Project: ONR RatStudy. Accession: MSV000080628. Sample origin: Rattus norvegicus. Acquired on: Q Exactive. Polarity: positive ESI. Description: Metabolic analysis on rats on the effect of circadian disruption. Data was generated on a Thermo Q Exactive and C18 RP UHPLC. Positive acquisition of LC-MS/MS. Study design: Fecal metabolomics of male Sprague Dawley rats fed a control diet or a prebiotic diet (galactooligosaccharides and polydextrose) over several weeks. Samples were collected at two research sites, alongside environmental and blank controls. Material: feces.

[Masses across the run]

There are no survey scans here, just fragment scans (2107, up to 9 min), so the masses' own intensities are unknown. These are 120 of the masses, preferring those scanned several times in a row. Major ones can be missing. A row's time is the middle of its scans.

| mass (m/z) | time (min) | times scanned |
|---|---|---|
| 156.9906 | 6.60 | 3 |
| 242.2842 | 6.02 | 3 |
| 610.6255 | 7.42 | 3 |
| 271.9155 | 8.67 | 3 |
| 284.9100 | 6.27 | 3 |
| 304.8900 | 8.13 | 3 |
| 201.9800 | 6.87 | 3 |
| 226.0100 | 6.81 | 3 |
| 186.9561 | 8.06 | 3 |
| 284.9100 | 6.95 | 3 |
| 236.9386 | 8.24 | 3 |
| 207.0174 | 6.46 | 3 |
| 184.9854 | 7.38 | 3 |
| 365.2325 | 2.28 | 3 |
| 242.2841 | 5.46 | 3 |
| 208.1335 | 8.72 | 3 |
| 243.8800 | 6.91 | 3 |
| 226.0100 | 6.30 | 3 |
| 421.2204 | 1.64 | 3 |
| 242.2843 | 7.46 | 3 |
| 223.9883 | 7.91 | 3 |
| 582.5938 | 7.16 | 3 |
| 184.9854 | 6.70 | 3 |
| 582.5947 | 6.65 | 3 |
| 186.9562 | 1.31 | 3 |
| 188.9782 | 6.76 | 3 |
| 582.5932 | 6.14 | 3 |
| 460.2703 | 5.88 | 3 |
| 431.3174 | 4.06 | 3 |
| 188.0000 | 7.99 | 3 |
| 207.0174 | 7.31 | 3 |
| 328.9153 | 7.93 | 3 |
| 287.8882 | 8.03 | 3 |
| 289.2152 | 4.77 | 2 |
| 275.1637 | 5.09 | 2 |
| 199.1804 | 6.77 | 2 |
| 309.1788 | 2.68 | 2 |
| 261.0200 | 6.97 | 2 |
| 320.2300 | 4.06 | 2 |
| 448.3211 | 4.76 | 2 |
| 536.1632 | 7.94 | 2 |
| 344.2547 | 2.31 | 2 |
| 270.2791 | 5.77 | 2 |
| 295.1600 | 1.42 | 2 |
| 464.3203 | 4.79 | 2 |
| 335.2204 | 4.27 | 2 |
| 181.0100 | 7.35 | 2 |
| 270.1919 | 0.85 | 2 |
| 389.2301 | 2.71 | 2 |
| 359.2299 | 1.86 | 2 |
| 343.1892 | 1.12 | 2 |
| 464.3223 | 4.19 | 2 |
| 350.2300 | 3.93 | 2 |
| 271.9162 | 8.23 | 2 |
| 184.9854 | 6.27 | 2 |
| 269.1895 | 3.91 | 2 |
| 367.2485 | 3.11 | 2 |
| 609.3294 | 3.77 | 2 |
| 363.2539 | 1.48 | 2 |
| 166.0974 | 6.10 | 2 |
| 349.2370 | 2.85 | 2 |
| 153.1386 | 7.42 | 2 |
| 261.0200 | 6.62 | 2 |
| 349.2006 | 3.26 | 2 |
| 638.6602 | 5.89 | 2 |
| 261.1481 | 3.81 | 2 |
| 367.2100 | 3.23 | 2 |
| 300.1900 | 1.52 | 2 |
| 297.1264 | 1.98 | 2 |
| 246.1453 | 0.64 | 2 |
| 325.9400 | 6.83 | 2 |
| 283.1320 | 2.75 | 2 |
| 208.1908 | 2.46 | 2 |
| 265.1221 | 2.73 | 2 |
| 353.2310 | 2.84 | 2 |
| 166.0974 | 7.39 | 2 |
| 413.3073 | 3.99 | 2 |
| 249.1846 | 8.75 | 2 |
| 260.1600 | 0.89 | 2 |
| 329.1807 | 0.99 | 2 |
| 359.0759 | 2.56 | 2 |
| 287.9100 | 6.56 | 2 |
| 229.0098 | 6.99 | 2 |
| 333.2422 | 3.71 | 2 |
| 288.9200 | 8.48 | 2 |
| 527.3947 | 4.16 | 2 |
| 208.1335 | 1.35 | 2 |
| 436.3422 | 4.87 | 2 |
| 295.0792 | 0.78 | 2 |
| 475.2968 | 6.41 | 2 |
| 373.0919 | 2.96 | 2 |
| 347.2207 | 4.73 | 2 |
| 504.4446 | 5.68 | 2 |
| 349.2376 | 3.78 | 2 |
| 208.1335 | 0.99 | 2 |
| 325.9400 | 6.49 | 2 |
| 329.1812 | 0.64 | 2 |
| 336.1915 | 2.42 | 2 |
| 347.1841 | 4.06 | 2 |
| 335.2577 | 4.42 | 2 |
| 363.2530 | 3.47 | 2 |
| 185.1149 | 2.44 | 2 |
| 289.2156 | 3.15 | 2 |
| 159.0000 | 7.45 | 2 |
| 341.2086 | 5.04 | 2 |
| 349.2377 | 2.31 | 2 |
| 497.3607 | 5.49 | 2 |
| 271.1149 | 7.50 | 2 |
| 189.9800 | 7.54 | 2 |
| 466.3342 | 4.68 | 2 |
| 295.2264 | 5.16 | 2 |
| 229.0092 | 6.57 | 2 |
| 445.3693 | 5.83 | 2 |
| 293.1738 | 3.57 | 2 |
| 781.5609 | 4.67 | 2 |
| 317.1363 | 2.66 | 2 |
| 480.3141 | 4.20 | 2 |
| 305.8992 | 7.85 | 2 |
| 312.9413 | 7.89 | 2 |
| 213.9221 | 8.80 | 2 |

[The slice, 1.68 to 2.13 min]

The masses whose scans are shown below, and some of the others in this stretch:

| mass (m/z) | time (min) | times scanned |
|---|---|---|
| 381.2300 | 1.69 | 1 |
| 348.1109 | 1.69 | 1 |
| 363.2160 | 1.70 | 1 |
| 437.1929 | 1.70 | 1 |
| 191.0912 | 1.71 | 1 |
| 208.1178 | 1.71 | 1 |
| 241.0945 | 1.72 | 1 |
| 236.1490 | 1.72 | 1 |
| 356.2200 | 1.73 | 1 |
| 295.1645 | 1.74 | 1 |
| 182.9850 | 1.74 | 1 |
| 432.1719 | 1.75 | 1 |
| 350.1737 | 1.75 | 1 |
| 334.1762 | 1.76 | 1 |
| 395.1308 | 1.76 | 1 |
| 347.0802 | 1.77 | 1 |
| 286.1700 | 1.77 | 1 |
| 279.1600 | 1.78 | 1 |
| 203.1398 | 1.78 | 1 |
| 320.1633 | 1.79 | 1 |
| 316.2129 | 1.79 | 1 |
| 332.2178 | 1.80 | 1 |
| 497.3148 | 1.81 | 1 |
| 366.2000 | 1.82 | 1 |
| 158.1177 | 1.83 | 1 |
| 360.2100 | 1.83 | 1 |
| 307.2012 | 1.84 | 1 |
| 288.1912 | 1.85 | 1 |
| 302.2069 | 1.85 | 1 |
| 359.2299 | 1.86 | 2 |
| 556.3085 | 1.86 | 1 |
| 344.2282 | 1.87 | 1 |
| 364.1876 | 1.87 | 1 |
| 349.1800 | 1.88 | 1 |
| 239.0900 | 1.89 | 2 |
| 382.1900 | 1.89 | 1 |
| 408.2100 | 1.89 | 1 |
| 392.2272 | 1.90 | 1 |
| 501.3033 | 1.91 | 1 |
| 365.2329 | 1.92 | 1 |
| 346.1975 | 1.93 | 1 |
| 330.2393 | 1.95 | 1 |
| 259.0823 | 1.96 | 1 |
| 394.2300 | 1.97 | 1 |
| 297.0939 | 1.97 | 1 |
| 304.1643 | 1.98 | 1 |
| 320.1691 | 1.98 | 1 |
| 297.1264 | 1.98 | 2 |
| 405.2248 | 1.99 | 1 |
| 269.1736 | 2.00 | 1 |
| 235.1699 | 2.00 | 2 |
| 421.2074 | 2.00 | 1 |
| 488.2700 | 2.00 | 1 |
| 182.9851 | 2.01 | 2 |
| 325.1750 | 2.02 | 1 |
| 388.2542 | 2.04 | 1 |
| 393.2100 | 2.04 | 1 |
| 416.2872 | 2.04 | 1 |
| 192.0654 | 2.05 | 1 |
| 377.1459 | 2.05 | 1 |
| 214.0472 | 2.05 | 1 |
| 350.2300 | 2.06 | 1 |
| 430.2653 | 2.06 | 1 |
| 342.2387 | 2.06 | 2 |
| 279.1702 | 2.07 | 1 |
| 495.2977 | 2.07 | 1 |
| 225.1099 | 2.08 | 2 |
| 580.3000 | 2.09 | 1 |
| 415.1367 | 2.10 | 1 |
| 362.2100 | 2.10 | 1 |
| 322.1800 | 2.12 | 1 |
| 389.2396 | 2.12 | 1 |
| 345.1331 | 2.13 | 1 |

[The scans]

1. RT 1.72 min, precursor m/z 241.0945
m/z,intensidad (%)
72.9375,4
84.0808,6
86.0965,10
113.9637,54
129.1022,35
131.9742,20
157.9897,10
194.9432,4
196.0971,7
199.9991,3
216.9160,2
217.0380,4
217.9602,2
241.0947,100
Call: Best ion formula, uncertain: C9H18KN2O3+. This ion alone may not settle the call.

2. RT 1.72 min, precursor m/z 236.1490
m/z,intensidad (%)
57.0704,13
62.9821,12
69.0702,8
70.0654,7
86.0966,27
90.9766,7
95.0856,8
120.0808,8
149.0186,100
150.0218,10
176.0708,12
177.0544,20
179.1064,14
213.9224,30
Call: Low-mass fragments fit 86.0966 C5H12N+, 70.0654 C4H8N+, 69.0702 C5H9+, 57.0704 C4H9+. Possible markers: 86.0966 (leucine or isoleucine immonium). Formula: undetermined. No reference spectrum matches.

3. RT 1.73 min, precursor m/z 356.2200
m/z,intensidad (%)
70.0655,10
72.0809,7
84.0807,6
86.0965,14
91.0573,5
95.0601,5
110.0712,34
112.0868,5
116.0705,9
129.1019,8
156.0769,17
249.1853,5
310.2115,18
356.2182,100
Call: Low-mass fragments fit 116.0705 C5H10NO2+, 95.0601 C5H7N2+, 86.0965 C5H12N+, 84.0807 C5H10N+, 72.0809 C4H10N+, 70.0655 C4H8N+. Possible markers: 86.0965 (leucine or isoleucine immonium), 84.0807 (lysine or pipecolate immonium), 70.0655 (proline immonium). Candidate ion formulas, none certain: C17H30N3O5+, score 0.19. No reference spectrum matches.

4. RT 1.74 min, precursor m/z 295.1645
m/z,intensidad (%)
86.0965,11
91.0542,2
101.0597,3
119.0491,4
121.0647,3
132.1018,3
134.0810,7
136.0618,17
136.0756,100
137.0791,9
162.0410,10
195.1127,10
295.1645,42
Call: Ion C15H23N2O4+, likely [M+H]+ of C15H22N2O4; structure open.
Fragment ions: 86.0965: C5H12N+ | 119.0491: C8H7O+ | 134.0810: C5H12NO3+ | 136.0756: C8H10NO+ | 195.1127: C10H15N2O2+ | 295.1645: precursor
Candidates for C15H22N2O4 [M+H]+, with the chance of each: 0.11 H-Tyr-Leu-OH, CC(C)CC(NC(=O)C(N)Cc1ccc(O)cc1)C(=O)O | 0.07 H-Tyr-Ile-OH, CCC(C)C(NC(=O)C(N)Cc1ccc(O)cc1)C(=O)O | 0.82 something else

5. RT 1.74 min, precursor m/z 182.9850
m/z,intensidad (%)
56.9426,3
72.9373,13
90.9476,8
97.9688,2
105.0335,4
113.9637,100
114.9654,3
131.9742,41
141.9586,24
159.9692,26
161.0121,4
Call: Likely inorganic or metal-containing ion.

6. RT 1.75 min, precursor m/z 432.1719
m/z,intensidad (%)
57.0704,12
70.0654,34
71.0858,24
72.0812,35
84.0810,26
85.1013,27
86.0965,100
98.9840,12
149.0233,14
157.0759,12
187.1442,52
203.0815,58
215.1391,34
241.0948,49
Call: Best ion formula, uncertain: C19H27N3NaO7+. This ion alone may not settle the call.
Fragment ions: 57.0704: C4H9+ | 70.0654: C4H8N+ | 71.0858: C5H11+ | 72.0812: C4H10N+ | 84.0810: C5H10N+ | 85.1013: C6H13+ | 86.0965: C5H12N+ | 149.0233: C8H5O3+ | 157.0759: C10H9N2+ | 187.1442: C9H19N2O2+ | 203.0815: C11H11N2O2+ | 241.0948: C12H14N2NaO2+

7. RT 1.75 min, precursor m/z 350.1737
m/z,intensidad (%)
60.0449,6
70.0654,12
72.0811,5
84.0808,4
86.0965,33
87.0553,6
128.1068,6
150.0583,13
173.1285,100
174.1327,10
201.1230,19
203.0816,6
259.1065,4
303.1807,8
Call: Ion C14H28N3O5S+, likely [M+H]+ of C14H27N3O5S; structure open. Likely class: Carboxylic acids and derivatives.
Fragment ions: 60.0449: C2H6NO+ | 70.0654: C4H8N+ | 72.0811: C4H10N+ | 84.0808: C5H10N+ | 86.0965: C5H12N+ | 87.0553: C3H7N2O+ | 128.1068: C7H14NO+ | 150.0583: C5H12NO2S+ | 173.1285: C8H17N2O2+ | 201.1230: C9H17N2O3+ | 203.0816: C11H11N2O2+

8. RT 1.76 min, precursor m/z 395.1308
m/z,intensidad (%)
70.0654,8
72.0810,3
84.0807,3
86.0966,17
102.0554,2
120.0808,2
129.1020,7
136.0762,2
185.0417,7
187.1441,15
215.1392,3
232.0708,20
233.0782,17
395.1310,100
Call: Losses from the precursor: C6H10O5 to 233.0782. Low-mass fragments fit 136.0762 C8H10NO+, 120.0808 C8H10N+, 102.0554 C4H8NO2+, 86.0966 C5H12N+, 84.0807 C5H10N+, 72.0810 C4H10N+, 70.0654 C4H8N+. Possible markers: 86.0966 (leucine or isoleucine immonium), 84.0807 (lysine or pipecolate immonium), 70.0654 (proline immonium). Formula: undetermined. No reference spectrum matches.

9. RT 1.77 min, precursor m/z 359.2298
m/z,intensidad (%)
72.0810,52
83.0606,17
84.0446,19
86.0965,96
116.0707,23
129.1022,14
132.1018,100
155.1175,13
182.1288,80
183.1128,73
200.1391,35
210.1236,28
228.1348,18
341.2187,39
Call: [M+H]+ of C16H30N4O5; a weak lead is Gln-Val-Leu, CC(C)CC(NC(=O)C(NC(=O)C(N)CCC(N)=O)C(C)C)C(=O)O or something close to it.
Fragment ions: 72.0810: C4H10N+ | 83.0606: C4H7N2+ | 84.0446: C4H6NO+ | 86.0965: C5H12N+ | 116.0707: C5H10NO2+ | 129.1022: C6H13N2O+ | 132.1018: C6H14NO2+ | 155.1175: C8H15N2O+ | 182.1288: C9H16N3O+ | 183.1128: C9H15N2O2+ | 200.1391: C9H18N3O2+ | 210.1236: C10H16N3O2+ | 228.1348: C10H18N3O3+ | 341.2187: C16H29N4O4+ loss of H2O
Candidates for C16H30N4O5 [M+H]+, with the chance of each: 0.33 Gln-Val-Leu, CC(C)CC(NC(=O)C(NC(=O)C(N)CCC(N)=O)C(C)C)C(=O)O | 0.12 Gln-Val-Ile, CCC(C)C(NC(=O)C(NC(=O)C(N)CCC(N)=O)C(C)C)C(=O)O | 0.55 something else

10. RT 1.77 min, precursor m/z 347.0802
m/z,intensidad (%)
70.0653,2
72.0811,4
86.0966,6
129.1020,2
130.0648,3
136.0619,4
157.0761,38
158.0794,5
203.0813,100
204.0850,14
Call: Candidate ion formulas, none certain: C15H15N4O4S+, score 0.58. Top candidate: [M+H]+ of C15H14N4O4S. Under C15H15N4O4S+: fragment formulas: 203.0813 C11H11N2O2+, 157.0761 C10H9N2+. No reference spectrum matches.

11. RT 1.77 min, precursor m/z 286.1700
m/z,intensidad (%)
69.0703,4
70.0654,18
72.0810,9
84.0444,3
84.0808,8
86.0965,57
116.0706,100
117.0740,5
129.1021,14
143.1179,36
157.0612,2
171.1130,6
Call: Low-mass fragments fit 86.0965 C5H12N+, 84.0808 C5H10N+, 72.0810 C4H10N+, 70.0654 C4H8N+. Possible markers: 86.0965 (leucine or isoleucine immonium), 70.0654 (proline immonium). Formula: undetermined. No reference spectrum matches.

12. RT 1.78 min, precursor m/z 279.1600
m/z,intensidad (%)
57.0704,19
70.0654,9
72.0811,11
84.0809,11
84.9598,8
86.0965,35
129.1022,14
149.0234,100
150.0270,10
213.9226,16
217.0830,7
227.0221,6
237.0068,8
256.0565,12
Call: Low-mass fragments fit 86.0965 C5H12N+, 84.0809 C5H10N+, 72.0811 C4H10N+, 70.0654 C4H8N+, 57.0704 C4H9+. Possible markers: 86.0965 (leucine or isoleucine immonium). Formula: undetermined. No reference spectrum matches.

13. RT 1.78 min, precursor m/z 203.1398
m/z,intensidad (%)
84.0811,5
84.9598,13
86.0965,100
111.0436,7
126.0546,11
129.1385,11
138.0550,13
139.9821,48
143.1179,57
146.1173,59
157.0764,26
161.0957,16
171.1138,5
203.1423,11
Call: Ion C9H19N2O3+, likely [M+H]+ of C9H18N2O3; structure open. Likely class: Carboxylic acids and derivatives.
Fragment ions: 84.0811: C5H10N+ | 86.0965: C5H12N+ | 111.0436: C6H7O2+ | 126.0546: C6H8NO2+ | 129.1385: C7H17N2+ loss of C2H2O3 | 143.1179: C7H15N2O+ loss of C2H4O2 | 146.1173: C7H16NO2+ loss of C2H3NO | 171.1138: C8H15N2O2+ loss of CH4O

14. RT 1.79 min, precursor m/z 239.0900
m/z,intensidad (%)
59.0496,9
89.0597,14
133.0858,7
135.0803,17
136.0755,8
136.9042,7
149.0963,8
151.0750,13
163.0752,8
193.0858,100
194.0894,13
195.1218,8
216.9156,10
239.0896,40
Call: Ion C12H15O5+, likely [M+H]+ of C12H14O5; structure open. This scan alone may not settle the call.
Fragment ions: 59.0496: C3H7O+ | 89.0597: C4H9O2+ | 135.0803: C9H11O+ | 149.0963: C10H13O+ loss of C2H2O4 | 151.0750: C9H11O2+ loss of C3H4O3 | 163.0752: C10H11O2+ loss of C2H4O3 | 193.0858: C11H13O3+ loss of CH2O2 | 239.0896: precursor

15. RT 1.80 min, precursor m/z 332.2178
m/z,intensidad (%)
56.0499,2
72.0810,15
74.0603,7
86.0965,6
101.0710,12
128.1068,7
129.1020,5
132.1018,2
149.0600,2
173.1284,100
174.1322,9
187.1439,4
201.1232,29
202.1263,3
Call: Ion C15H30N3O5+, likely [M+H]+ of C15H29N3O5; structure open.
Fragment ions: 72.0810: C4H10N+ | 74.0603: C3H8NO+ | 86.0965: C5H12N+ | 101.0710: C4H9N2O+ | 128.1068: C7H14NO+ | 129.1020: C6H13N2O+ | 173.1284: C8H17N2O2+ | 201.1232: C9H17N2O3+
Candidates for C15H29N3O5 [M+H]+, with the chance of each: 0.20 Thr-Val-Leu, CC(C)CC(NC(=O)C(NC(=O)C(N)C(C)O)C(C)C)C(=O)O | 0.14 Thr-Val-Ile, CCC(C)C(NC(=O)C(NC(=O)C(N)C(C)O)C(C)C)C(=O)O | 0.66 something else

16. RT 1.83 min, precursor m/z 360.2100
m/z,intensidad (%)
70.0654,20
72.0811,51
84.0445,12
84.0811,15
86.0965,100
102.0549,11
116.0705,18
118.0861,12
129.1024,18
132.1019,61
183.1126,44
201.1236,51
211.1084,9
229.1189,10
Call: [M+H]+ of C16H29N3O6; a weak lead is Glu-Val-Leu, CC(C)CC(NC(=O)C(NC(=O)C(N)CCC(=O)O)C(C)C)C(=O)O or something close to it.
Fragment ions: 70.0654: C4H8N+ | 72.0811: C4H10N+ | 84.0445: C4H6NO+ | 84.0811: C5H10N+ | 86.0965: C5H12N+ | 102.0549: C4H8NO2+ | 116.0705: C5H10NO2+ | 118.0861: C5H12NO2+ | 129.1024: C6H13N2O+ | 132.1019: C6H14NO2+ | 183.1126: C9H15N2O2+ | 201.1236: C9H17N2O3+ | 211.1084: C10H15N2O3+ | 229.1189: C10H17N2O4+
Candidates for C16H29N3O6 [M+H]+, with the chance of each: 0.36 Glu-Val-Leu, CC(C)CC(NC(=O)C(NC(=O)C(N)CCC(=O)O)C(C)C)C(=O)O | 0.05 Glu-Val-Ile, CCC(C)C(NC(=O)C(NC(=O)C(N)CCC(=O)O)C(C)C)C(=O)O | 0.59 something else

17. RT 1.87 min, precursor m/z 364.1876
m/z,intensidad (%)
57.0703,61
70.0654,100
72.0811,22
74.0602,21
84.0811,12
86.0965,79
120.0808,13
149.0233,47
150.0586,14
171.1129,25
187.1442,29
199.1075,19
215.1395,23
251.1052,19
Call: Best ion formula, uncertain: C15H30N3O5S+.
Fragment ions: 57.0703: C4H9+ | 70.0654: C4H8N+ | 72.0811: C4H10N+ | 74.0602: C3H8NO+ | 84.0811: C5H10N+ | 86.0965: C5H12N+ | 120.0808: C8H10N+ | 149.0233: C8H5O3+ | 150.0586: C5H12NO2S+ | 171.1129: C8H15N2O2+ | 187.1442: C9H19N2O2+ | 199.1075: C9H15N2O3+ | 215.1395: C10H19N2O3+ | 251.1052: C9H19N2O4S+
Candidates for C15H29N3O5S [M+H]+, with the chance of each: 0.25 Ile-Thr-Met, CCC(C)C(N)C(=O)NC(C(=O)NC(CCSC)C(=O)O)C(C)O | 0.05 Leu-Thr-Met, CSCCC(NC(=O)C(NC(=O)C(N)CC(C)C)C(C)O)C(=O)O | 0.70 something else

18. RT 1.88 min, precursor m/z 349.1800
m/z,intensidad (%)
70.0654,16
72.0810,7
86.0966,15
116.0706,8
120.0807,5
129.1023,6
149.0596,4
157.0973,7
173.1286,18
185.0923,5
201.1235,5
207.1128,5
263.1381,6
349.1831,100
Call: Low-mass fragments fit 120.0807 C8H10N+, 116.0706 C5H10NO2+, 86.0966 C5H12N+, 72.0810 C4H10N+, 70.0654 C4H8N+. Possible markers: 120.0807 (phenylalanine immonium), 86.0966 (leucine or isoleucine immonium), 70.0654 (proline immonium). Formula: undetermined. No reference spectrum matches.

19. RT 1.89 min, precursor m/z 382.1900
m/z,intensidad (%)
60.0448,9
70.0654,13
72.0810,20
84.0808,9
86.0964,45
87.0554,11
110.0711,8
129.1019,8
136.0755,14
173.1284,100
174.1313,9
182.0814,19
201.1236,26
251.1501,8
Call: Elutes with scan 16, and the two masses fit one molecule, C16H29N3O6, as [M+H]+ there and [M+Na]+ here. Going by this scan only: Low-mass fragments fit 87.0554 C3H7N2O+, 86.0964 C5H12N+, 84.0808 C5H10N+, 72.0810 C4H10N+, 70.0654 C4H8N+, 60.0448 C2H6NO+. Possible markers: 86.0964 (leucine or isoleucine immonium). Formula: undetermined. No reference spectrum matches.

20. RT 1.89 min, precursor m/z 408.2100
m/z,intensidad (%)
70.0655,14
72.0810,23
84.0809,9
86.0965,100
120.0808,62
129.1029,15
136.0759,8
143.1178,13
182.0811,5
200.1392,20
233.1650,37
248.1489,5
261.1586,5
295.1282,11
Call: Ion C20H30N3O6+, likely [M+H]+ of C20H29N3O6; structure open.
Fragment ions: 70.0655: C4H8N+ | 72.0810: C4H10N+ | 84.0809: C5H10N+ | 86.0965: C5H12N+ | 120.0808: C8H10N+ | 129.1029: C6H13N2O+ | 136.0759: C8H10NO+ | 143.1178: C7H15N2O+ | 182.0811: C9H12NO3+ | 200.1392: C9H18N3O2+ | 233.1650: C14H21N2O+ | 248.1489: C11H22NO5+ | 261.1586: C15H21N2O2+ | 295.1282: C14H19N2O5+
Candidates for C20H29N3O6 [M+H]+, with the chance of each: 0.17 Ile-Phe-Glu, CCC(C)C(N)C(=O)NC(Cc1ccccc1)C(=O)NC(CCC(=O)O)C(=O)O | 0.12 Leu-Phe-Glu, CC(C)CC(N)C(=O)NC(Cc1ccccc1)C(=O)NC(CCC(=O)O)C(=O)O | 0.71 something else

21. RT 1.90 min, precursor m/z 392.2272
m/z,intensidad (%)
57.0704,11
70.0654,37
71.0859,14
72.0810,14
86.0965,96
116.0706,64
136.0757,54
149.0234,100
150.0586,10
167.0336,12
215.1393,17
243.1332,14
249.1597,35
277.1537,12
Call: Low-mass fragments fit 116.0706 C5H10NO2+, 86.0965 C5H12N+, 72.0810 C4H10N+, 71.0859 C5H11+, 70.0654 C4H8N+, 57.0704 C4H9+. Possible markers: 86.0965 (leucine or isoleucine immonium), 70.0654 (proline immonium). Formula: undetermined. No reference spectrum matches.

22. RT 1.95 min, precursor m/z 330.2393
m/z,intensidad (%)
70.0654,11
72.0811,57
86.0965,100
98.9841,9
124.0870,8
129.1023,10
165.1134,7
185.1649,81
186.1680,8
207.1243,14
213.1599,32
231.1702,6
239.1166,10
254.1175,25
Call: Ion C16H32N3O4+, likely [M+H]+ of C16H31N3O4; structure open.
Fragment ions: 70.0654: C4H8N+ | 72.0811: C4H10N+ | 86.0965: C5H12N+ | 124.0870: C6H10N3+ | 129.1023: C6H13N2O+ | 185.1649: C10H21N2O+ | 213.1599: C11H21N2O2+ | 231.1702: C11H23N2O3+ loss of C5H9NO
Candidates for C16H31N3O4 [M+H]+, with the chance of each: 0.11 Leu-Val-Val, CC(C)CC(N)C(=O)NC(C(=O)NC(C(=O)O)C(C)C)C(C)C | 0.05 Ile-Val-Val, CCC(C)C(N)C(=O)NC(C(=O)NC(C(=O)O)C(C)C)C(C)C | 0.05 Val-Ile-Val, CCC(C)C(NC(=O)C(N)C(C)C)C(=O)NC(C(=O)O)C(C)C | 0.03 Val-Leu-Val, CC(C)CC(NC(=O)C(N)C(C)C)C(=O)NC(C(=O)O)C(C)C | 0.76 something else

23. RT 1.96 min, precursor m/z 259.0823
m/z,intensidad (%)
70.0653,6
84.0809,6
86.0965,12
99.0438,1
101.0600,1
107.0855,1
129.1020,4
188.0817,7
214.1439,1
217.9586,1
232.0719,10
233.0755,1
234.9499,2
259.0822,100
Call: Best ion formula, uncertain: C12H11N4O3+. This scan alone may not settle the call.

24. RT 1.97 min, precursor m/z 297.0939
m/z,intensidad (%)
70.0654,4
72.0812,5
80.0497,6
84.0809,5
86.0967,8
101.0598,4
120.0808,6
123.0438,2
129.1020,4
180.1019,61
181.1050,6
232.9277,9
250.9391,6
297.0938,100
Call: Low-mass fragments fit 120.0808 C8H10N+, 86.0967 C5H12N+, 84.0809 C5H10N+, 80.0497 C5H6N+, 72.0812 C4H10N+, 70.0654 C4H8N+. Candidate ion formulas, none certain: C10H21N2O4S2+, score 0.09. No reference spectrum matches.

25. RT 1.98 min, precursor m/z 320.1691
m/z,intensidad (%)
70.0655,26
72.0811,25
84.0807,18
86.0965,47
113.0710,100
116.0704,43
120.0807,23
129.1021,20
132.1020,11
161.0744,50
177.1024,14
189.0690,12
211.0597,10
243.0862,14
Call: Best ion formula, uncertain: C14H26NO7+. This ion alone may not settle the call.
Fragment ions: 70.0655: C4H8N+ | 72.0811: C4H10N+ | 84.0807: C5H10N+ | 86.0965: C5H12N+ | 116.0704: C5H10NO2+ | 120.0807: C8H10N+ | 132.1020: C6H14NO2+ | 243.0862: C11H15O6+

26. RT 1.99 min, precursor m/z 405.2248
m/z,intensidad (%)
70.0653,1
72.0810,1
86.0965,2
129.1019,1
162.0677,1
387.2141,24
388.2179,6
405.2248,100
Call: Best ion formula, uncertain: C21H34NaO6+. This ion alone may not settle the call.
Fragment ions: 387.2141: C21H32NaO5+ loss of H2O | 405.2248: precursor

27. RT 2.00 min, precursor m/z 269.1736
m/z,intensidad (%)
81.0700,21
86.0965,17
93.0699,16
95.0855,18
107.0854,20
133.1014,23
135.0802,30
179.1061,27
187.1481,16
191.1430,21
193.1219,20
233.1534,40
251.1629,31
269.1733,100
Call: Losses from the precursor: H2O to 251.1629, 2 H2O to 233.1534. Low-mass fragments fit 133.1014 C10H13+, 107.0854 C8H11+, 95.0855 C7H11+, 93.0699 C7H9+, 86.0965 C5H12N+, 81.0700 C6H9+. Possible markers: 86.0965 (leucine or isoleucine immonium). Formula: undetermined. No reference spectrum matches.

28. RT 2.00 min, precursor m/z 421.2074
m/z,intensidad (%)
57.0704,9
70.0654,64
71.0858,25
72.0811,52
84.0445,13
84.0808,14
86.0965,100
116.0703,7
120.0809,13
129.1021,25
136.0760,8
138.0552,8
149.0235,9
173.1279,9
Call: Best ion formula, uncertain: C18H30N4NaO6+. This ion alone may not settle the call.
Fragment ions: 57.0704: C4H9+ | 70.0654: C4H8N+ | 71.0858: C5H11+ | 72.0811: C4H10N+ | 84.0445: C4H6NO+ | 84.0808: C5H10N+ | 86.0965: C5H12N+ | 116.0703: C5H10NO2+ | 120.0809: C8H10N+ | 129.1021: C6H13N2O+ | 136.0760: C8H10NO+ | 138.0552: C7H8NO2+ | 149.0235: C8H5O3+ | 173.1279: C8H17N2O2+

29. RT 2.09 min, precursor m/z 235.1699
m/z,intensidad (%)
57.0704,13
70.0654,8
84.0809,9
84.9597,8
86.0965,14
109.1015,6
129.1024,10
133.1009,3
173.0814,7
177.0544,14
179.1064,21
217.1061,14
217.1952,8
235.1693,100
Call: Losses from the precursor: C4H8 to 179.1064. Low-mass fragments fit 133.1009 C10H13+, 109.1015 C8H13+, 86.0965 C5H12N+, 84.0809 C5H10N+, 70.0654 C4H8N+, 57.0704 C4H9+. Possible markers: 86.0965 (leucine or isoleucine immonium), 84.0809 (lysine or pipecolate immonium), 70.0654 (proline immonium). Formula: undetermined. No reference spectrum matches.

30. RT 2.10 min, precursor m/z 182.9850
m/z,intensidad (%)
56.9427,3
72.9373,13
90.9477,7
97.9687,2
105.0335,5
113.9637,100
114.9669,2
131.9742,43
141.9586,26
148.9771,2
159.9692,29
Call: Likely inorganic or metal-containing ion.

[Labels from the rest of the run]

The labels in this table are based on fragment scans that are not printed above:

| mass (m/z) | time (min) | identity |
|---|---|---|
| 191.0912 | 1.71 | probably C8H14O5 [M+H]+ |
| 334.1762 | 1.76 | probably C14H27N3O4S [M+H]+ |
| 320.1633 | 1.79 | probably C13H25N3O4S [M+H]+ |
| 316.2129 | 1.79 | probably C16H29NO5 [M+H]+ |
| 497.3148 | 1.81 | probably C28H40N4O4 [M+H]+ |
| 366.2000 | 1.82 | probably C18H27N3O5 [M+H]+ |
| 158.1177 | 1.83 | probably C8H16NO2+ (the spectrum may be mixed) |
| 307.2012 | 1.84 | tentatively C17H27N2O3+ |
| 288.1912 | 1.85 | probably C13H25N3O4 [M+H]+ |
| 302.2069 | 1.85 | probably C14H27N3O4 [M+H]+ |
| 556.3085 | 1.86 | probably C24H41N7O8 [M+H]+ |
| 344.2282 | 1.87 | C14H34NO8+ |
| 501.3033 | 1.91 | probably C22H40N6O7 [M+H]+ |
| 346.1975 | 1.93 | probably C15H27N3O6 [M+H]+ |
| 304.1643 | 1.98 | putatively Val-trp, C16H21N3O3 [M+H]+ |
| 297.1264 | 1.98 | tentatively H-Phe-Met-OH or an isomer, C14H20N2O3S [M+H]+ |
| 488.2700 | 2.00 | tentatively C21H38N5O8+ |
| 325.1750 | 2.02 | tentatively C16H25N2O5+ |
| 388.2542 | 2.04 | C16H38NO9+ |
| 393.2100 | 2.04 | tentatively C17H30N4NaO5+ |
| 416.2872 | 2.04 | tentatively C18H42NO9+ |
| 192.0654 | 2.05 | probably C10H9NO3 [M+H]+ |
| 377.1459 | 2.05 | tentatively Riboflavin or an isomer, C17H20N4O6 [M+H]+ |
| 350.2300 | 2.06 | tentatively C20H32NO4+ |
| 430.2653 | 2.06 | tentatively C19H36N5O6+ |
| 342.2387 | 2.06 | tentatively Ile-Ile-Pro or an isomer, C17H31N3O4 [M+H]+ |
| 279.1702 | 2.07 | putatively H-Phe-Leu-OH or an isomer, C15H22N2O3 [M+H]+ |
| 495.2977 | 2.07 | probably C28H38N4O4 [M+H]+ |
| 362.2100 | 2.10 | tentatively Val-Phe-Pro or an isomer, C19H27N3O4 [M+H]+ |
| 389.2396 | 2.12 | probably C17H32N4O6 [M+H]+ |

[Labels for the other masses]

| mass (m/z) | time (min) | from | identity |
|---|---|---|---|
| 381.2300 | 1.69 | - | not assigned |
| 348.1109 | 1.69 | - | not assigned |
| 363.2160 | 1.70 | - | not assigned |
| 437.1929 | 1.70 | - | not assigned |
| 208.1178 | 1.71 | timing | probably [M+NH4]+ of the molecule that gives 191.0912 (C8H14O5) |
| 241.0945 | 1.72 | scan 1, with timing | probably [M+K]+ of the molecule that gives 203.1398 (C9H18N2O3) |
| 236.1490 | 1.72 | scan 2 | not assigned |
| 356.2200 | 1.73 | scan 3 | not assigned |
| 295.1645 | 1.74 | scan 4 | probably C15H22N2O4 [M+H]+ |
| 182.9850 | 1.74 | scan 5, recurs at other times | probably an inorganic or metal-containing ion (perhaps background, or a peak's tail) |
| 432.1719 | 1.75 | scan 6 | tentatively C19H27N3NaO7+ |
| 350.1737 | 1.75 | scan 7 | probably C14H27N3O5S [M+H]+ |
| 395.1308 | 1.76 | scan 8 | not assigned |
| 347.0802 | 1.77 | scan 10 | not assigned |
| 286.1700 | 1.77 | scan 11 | not assigned |
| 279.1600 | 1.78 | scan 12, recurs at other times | not assigned (perhaps background, or a peak's tail) |
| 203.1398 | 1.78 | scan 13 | probably C9H18N2O3 [M+H]+ |
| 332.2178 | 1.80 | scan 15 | probably C15H29N3O5 [M+H]+ |
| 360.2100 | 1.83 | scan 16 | tentatively Glu-Val-Leu or an isomer, C16H29N3O6 [M+H]+ |
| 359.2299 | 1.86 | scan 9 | tentatively Gln-Val-Leu or an isomer, C16H30N4O5 [M+H]+ |
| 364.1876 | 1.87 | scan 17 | tentatively C15H30N3O5S+ |
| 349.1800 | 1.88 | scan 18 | not assigned |
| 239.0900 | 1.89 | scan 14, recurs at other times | probably C12H14O5 [M+H]+ (perhaps background, or a peak's tail) |
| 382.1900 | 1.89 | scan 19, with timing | probably [M+Na]+ of the molecule that gives 360.2100 (tentatively Glu-Val-Leu or an isomer) |
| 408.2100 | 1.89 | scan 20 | probably C20H29N3O6 [M+H]+ |
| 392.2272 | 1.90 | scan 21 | not assigned |
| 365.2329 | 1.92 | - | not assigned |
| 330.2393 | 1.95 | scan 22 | probably C16H31N3O4 [M+H]+ |
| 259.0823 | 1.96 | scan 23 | tentatively C12H11N4O3+ |
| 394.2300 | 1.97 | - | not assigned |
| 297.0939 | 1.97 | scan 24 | not assigned |
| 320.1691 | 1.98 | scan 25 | tentatively C14H26NO7+ |
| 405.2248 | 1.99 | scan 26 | tentatively C21H34NaO6+ |
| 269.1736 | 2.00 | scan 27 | not assigned |
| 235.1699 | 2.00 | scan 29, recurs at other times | not assigned (perhaps background, or a peak's tail) |
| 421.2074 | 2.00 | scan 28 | tentatively C18H30N4NaO6+ |
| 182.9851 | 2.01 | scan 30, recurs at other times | probably an inorganic or metal-containing ion (perhaps background, or a peak's tail) |
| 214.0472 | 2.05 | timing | probably [M+Na]+ of the molecule that gives 192.0654 (C10H9NO3) |
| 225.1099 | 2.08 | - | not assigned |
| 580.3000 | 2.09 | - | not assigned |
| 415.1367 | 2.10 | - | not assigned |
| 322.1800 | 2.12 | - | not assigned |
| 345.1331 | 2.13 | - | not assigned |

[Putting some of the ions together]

- At 1.71 min, 2 masses probably come from one molecule, C8H14O5: 191.0912 [M+H]+ and 208.1178 [M+NH4]+.
- At 1.78 min, 2 masses probably come from one molecule, C9H18N2O3: 203.1398 [M+H]+ and 241.0945 [M+K]+.
- At 1.83 min, 2 masses probably come from one molecule, tentatively Glu-Val-Leu or an isomer (C16H29N3O6): 360.2100 [M+H]+ and 382.1900 [M+Na]+.
- At 2.05 min, 2 masses probably come from one molecule, C10H9NO3: 192.0654 [M+H]+ and 214.0472 [M+Na]+.